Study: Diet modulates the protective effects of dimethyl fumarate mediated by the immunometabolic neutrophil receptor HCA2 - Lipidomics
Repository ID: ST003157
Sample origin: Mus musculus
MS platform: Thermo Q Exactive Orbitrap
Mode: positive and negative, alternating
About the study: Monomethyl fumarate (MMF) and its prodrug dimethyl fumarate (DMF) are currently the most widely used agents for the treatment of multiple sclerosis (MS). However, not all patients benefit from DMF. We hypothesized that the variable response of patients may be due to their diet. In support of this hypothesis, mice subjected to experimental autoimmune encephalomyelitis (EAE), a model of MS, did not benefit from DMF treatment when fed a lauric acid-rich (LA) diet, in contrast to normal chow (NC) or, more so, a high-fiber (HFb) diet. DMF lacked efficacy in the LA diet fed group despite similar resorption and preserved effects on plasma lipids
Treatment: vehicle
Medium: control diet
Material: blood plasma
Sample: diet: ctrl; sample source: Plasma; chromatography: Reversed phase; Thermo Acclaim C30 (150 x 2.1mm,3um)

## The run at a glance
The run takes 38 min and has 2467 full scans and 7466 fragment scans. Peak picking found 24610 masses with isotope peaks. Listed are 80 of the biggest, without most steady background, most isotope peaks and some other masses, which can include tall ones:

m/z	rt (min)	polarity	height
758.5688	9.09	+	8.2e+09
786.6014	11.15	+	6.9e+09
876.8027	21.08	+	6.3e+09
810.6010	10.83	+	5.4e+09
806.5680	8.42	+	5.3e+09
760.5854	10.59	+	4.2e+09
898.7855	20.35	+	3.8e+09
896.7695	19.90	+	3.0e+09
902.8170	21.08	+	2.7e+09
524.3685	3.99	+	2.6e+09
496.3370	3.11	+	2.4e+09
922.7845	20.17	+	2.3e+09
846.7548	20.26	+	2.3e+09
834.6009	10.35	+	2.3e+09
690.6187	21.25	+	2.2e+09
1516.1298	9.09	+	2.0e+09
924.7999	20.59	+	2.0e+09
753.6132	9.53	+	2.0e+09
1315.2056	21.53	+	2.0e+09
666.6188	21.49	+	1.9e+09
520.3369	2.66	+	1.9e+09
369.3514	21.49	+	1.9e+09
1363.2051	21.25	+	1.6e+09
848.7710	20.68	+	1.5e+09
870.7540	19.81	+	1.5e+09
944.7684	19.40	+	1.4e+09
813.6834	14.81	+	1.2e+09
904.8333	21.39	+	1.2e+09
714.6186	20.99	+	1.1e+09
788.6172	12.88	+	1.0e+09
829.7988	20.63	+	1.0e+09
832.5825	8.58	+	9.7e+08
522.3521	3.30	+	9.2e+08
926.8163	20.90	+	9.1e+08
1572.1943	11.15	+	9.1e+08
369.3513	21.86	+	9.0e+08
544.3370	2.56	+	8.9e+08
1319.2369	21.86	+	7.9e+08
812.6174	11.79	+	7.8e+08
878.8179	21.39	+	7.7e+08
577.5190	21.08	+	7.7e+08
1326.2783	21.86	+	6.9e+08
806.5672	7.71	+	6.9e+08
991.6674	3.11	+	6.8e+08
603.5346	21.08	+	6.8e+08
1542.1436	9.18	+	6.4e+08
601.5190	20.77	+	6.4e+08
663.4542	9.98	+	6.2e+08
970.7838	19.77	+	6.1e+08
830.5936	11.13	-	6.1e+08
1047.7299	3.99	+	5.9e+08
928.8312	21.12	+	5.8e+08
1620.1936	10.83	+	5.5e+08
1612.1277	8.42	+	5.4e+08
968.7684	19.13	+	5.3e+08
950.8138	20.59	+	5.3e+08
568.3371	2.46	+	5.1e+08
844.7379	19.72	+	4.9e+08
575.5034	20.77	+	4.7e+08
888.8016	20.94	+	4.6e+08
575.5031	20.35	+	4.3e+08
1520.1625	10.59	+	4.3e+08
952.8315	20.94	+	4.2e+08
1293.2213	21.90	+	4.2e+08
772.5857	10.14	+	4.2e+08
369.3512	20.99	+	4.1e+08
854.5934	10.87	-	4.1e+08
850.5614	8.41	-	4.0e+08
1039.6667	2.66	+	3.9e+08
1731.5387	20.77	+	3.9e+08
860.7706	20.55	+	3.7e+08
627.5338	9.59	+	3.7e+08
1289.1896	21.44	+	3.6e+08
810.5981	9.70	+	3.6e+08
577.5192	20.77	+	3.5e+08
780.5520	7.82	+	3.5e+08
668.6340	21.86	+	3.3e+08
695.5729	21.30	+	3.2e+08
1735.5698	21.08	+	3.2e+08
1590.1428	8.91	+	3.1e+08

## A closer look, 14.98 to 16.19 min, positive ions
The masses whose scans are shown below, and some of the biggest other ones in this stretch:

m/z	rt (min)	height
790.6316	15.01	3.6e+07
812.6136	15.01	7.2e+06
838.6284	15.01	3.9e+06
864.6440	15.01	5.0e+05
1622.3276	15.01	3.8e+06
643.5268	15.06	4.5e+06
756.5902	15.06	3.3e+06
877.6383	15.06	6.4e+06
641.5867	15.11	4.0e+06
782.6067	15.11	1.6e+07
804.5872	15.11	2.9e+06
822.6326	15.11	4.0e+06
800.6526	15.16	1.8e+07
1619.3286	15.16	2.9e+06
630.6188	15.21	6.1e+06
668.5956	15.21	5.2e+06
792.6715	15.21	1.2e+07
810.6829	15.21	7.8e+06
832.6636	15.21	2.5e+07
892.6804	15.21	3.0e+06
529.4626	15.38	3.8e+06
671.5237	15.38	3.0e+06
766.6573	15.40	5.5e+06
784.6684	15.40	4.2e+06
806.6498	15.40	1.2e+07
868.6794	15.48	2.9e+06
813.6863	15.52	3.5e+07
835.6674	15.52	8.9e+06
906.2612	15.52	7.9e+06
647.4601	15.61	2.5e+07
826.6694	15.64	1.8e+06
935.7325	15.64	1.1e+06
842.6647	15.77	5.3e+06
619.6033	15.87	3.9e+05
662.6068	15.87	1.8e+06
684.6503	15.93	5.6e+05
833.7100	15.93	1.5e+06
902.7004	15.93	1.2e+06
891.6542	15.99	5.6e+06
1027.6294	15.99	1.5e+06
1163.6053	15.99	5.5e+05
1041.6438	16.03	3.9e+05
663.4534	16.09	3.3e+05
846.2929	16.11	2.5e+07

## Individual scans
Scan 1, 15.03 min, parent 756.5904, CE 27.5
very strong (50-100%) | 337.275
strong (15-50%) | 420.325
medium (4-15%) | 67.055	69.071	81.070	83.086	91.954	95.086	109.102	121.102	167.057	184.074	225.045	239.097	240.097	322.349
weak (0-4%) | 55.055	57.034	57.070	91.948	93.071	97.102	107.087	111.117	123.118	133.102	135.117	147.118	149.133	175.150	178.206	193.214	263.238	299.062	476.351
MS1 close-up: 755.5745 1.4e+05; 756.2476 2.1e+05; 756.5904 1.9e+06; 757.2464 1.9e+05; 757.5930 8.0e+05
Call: Composition C43H83NO7P+; not identified further. (p = 1.00). Likely class: Glycerophospholipids.
Assigned peaks: 67.055 = C5H7+; 69.071 = C5H9+; 81.070 = C6H9+; 83.086 = C6H11+; 95.086 = C7H11+; 109.102 = C8H13+; 121.102 = C9H13+; 184.074 = C5H15NO4P+; 322.349 = C22H44N+; 337.275 = C21H37O3+; 420.325 = C22H47NO4P+

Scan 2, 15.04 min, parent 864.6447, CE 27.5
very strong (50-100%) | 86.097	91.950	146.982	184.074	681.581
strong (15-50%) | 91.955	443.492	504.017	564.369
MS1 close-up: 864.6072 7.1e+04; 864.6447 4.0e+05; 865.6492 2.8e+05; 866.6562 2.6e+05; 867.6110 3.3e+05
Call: [M+Na]+ of PC 40:2, C48H92NO8P. This ion alone may not settle the call. (p = 0.91).
Assigned peaks: 86.097 = C5H12N+; 146.982 = C2H5NaO4P+

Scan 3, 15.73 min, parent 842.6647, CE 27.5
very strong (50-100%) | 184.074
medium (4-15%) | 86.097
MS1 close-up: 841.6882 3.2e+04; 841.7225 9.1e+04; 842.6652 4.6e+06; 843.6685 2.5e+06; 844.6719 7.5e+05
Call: C48H93NO8P+; most likely C48H92NO8P as [M+H]+. No structure assigned. (p = 1.00). Likely class: Glycerophospholipids.
Assigned peaks: 86.097 = C5H12N+; 184.074 = C5H15NO4P+

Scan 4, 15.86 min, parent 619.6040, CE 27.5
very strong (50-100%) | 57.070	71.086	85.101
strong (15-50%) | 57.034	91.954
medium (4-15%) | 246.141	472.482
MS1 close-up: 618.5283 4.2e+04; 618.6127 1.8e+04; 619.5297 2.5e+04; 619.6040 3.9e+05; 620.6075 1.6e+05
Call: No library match. Ranked ion formulas (unconfirmed): C41H79O3+ 0.61. Top candidate: [M+H]+ of C41H78O3. Under C41H79O3+: assigned product ions: 85.101 C6H13+, 71.086 C5H11+, 57.070 C4H9+, 57.034 C3H5O+.

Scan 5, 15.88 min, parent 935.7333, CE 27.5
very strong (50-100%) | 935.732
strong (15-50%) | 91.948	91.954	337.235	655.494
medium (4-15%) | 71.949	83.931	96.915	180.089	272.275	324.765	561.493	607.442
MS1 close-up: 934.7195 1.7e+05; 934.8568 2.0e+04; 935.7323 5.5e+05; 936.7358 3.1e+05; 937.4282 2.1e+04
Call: Tentative composition C57H100NaO8+. A better scan would help confirm this.

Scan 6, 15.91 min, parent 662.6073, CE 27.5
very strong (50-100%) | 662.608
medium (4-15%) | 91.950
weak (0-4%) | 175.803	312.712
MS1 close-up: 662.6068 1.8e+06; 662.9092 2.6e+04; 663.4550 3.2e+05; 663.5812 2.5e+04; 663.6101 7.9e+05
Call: Composition C40H81NNaO4+; not identified further. This ion alone may not settle the call.

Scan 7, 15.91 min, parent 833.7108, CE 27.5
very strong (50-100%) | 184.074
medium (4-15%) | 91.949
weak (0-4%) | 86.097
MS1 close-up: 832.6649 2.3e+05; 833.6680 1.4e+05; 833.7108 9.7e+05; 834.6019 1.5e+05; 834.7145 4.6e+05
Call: C47H98N2O7P+; most likely C47H97N2O7P as [M+H]+. No structure assigned. (p = 0.83).
Assigned peaks: 184.074 = C5H15NO4P+

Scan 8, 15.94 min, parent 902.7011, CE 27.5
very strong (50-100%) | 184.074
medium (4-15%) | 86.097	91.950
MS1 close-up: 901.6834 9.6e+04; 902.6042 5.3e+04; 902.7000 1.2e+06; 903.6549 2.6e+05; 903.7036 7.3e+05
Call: C54H97NO7P+; most likely C54H96NO7P as [M+H]+. No structure assigned. (p = 0.83).
Assigned peaks: 86.097 = C5H12N+; 184.074 = C5H15NO4P+

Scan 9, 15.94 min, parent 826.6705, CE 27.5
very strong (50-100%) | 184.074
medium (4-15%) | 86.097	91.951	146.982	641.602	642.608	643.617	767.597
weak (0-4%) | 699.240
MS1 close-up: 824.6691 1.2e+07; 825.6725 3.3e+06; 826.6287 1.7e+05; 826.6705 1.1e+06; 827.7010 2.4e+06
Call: C48H93NO7P+; most likely C48H92NO7P as [M+H]+. No structure assigned. A better scan would help confirm this. (p = 0.79).
Assigned peaks: 86.097 = C5H12N+; 184.074 = C5H15NO4P+; 767.597 = C45H84O7P+

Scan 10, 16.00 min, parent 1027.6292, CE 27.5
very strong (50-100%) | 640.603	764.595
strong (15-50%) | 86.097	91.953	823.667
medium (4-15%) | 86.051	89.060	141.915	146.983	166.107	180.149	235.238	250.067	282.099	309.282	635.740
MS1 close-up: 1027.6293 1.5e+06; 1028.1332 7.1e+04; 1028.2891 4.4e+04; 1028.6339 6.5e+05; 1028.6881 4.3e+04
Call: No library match. No formula scored well. Fragments with one fitting formula: 89.060 C4H9O2+, 86.097 C5H12N+.

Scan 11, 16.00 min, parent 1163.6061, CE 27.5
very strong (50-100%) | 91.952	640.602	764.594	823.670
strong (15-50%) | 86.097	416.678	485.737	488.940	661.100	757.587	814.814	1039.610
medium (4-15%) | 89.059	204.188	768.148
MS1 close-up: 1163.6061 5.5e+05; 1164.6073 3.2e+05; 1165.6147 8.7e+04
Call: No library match. No formula scored well. Fragments with one fitting formula: 89.059 C4H9O2+, 86.097 C5H12N+.

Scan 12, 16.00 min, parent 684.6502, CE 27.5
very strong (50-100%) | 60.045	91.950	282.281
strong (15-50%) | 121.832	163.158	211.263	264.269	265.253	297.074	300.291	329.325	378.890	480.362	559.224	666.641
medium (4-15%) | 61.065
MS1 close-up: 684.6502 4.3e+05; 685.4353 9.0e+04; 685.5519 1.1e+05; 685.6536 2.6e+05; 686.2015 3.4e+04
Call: C42H86NO5+; most likely C42H85NO5 as [M+H]+. No structure assigned. (p = 0.82).
Assigned peaks: 60.045 = C2H6NO+; 61.065 = C3H9O+; 264.269 = C18H34N+; 265.253 = C18H33O+; 282.281 = C18H36NO+; 300.291 = C18H38NO2+; 666.641 = C42H84NO4+

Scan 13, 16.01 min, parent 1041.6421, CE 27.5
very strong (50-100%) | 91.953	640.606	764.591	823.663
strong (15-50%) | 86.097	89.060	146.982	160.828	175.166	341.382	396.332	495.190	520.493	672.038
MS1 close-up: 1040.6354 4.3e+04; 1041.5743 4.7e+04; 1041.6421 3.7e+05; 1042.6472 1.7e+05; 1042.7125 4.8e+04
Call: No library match. No formula scored well. Fragments with one fitting formula: 89.060 C4H9O2+, 86.097 C5H12N+.

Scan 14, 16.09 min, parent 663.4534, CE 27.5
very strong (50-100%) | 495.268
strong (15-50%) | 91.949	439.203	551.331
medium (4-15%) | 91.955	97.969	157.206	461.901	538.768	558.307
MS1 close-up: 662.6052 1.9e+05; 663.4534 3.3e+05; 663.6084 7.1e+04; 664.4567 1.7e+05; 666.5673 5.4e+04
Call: [M+H]+ of C42H63O4P, probably Tris(2,4-di-tert-butylphenyl)phosphate, CC(C)(C)c1ccc(OP(=O)(Oc2ccc(C(C)(C)C)cc2C(C)(C)C)Oc2ccc(C(C)(C)C)cc2C(C)(C)C)c(C(C)(C)C)c1. A better scan would help confirm this. (p = 0.74).
Candidates for C42H63O4P [M+H]+, with the chance of each: Tris(2,4-di-tert-butylphenyl)phosphate, CC(C)(C)c1ccc(OP(=O)(Oc2ccc(C(C)(C)C)cc2C(C)(C)C)Oc2ccc(C(C)(C)C)cc2C(C)(C)C)c(C(C)(C)C)c1 0.74; tris(3,5-ditert-butylphenyl) phosphate, CC(C)(C)c1cc(OP(=O)(Oc2cc(C(C)(C)C)cc(C(C)(C)C)c2)Oc2cc(C(C)(C)C)cc(C(C)(C)C)c2)cc(C(C)(C)C)c1 0.04; other 0.22
Assigned peaks: 439.203 = C26H32O4P+; 495.268 = C30H40O4P+; 551.331 = C34H48O4P+

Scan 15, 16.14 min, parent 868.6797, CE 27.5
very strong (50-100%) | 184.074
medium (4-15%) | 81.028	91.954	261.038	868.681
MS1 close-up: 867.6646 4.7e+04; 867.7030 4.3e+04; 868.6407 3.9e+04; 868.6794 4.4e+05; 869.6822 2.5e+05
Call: C50H95NO8P+; most likely C50H94NO8P as [M+H]+. No structure assigned. (p = 0.81).
Assigned peaks: 184.074 = C5H15NO4P+; 868.681 = C50H95NO8P+ precursor

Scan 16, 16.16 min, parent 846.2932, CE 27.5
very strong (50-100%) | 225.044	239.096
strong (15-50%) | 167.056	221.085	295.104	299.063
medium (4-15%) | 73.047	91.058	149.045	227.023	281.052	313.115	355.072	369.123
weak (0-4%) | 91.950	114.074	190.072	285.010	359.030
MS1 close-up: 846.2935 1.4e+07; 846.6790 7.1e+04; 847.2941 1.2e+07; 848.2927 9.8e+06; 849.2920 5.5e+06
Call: Reads as siloxane background ion. (p = 0.95)

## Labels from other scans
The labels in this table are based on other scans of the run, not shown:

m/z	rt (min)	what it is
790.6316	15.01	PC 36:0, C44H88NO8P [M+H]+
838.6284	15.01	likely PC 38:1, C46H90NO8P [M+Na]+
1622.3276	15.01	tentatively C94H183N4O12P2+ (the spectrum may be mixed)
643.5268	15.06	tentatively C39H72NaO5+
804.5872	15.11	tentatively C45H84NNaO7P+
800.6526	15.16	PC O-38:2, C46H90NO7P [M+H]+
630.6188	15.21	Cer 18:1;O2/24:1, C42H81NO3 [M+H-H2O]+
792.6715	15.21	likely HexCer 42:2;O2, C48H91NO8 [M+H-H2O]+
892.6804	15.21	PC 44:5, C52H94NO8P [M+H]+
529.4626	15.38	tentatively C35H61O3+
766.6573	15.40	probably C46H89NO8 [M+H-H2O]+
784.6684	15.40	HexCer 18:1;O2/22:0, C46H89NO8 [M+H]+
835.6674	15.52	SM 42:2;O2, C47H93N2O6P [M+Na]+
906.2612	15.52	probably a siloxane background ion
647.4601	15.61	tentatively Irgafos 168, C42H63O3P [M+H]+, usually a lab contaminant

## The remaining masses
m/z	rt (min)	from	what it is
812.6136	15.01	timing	probably [M+Na]+ of the molecule that gives 790.6316 (PC 36:0)
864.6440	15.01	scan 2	likely PC 40:2, C48H92NO8P [M+Na]+
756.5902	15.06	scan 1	C43H83NO7P+
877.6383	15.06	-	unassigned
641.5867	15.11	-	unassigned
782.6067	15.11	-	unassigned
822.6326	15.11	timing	probably [M+Na]+ of the molecule that gives 800.6526 (PC O-38:2)
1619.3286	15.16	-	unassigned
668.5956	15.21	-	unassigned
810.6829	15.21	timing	probably [M+H]+ of the molecule that gives 792.6715 (likely HexCer 42:2;O2)
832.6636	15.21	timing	probably [M+Na]+ of the molecule that gives 792.6715 (likely HexCer 42:2;O2)
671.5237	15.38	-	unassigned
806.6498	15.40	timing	probably [M+Na]+ of the molecule that gives 784.6684 (HexCer 18:1;O2/22:0)
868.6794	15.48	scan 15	probably C50H94NO8P [M+H]+
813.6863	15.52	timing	probably [M+H]+ of the molecule that gives 835.6674 (SM 42:2;O2)
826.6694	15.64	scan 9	probably C48H92NO7P [M+H]+
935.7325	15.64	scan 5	tentatively C57H100NaO8+
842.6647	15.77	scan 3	probably C48H92NO8P [M+H]+
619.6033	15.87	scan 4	unassigned
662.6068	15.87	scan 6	probably C40H81NNaO4+
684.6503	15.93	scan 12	probably C42H85NO5 [M+H]+
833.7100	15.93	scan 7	probably C47H97N2O7P [M+H]+
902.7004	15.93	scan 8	probably C54H96NO7P [M+H]+
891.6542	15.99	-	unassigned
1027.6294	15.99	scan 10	unassigned
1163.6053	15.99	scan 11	unassigned
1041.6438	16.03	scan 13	unassigned
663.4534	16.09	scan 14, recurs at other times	likely Tris(2,4-di-tert-butylphenyl)phosphate, C42H63O4P [M+H]+, usually a lab contaminant (perhaps background, or a peak's tail)
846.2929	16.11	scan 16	probably a siloxane background ion

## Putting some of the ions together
- At 15.01 min, 2 masses probably come from one molecule, PC 36:0 (C44H88NO8P): 790.6316 [M+H]+ and 812.6136 [M+Na]+.
- At 15.16 min, 2 masses probably come from one molecule, PC O-38:2 (C46H90NO7P): 800.6526 [M+H]+ and 822.6326 [M+Na]+.
- At 15.21 min, 3 masses probably come from one molecule, likely HexCer 42:2;O2 (C48H91NO8): 792.6715 [M+H-H2O]+, 810.6829 [M+H]+ and 832.6636 [M+Na]+.
- At 15.40 min, 2 masses probably come from one molecule, HexCer 18:1;O2/22:0 (C46H89NO8): 784.6684 [M+H]+ and 806.6498 [M+Na]+.
- At 15.52 min, 2 masses probably come from one molecule, SM 42:2;O2 (C47H93N2O6P): 835.6674 [M+Na]+ and 813.6863 [M+H]+.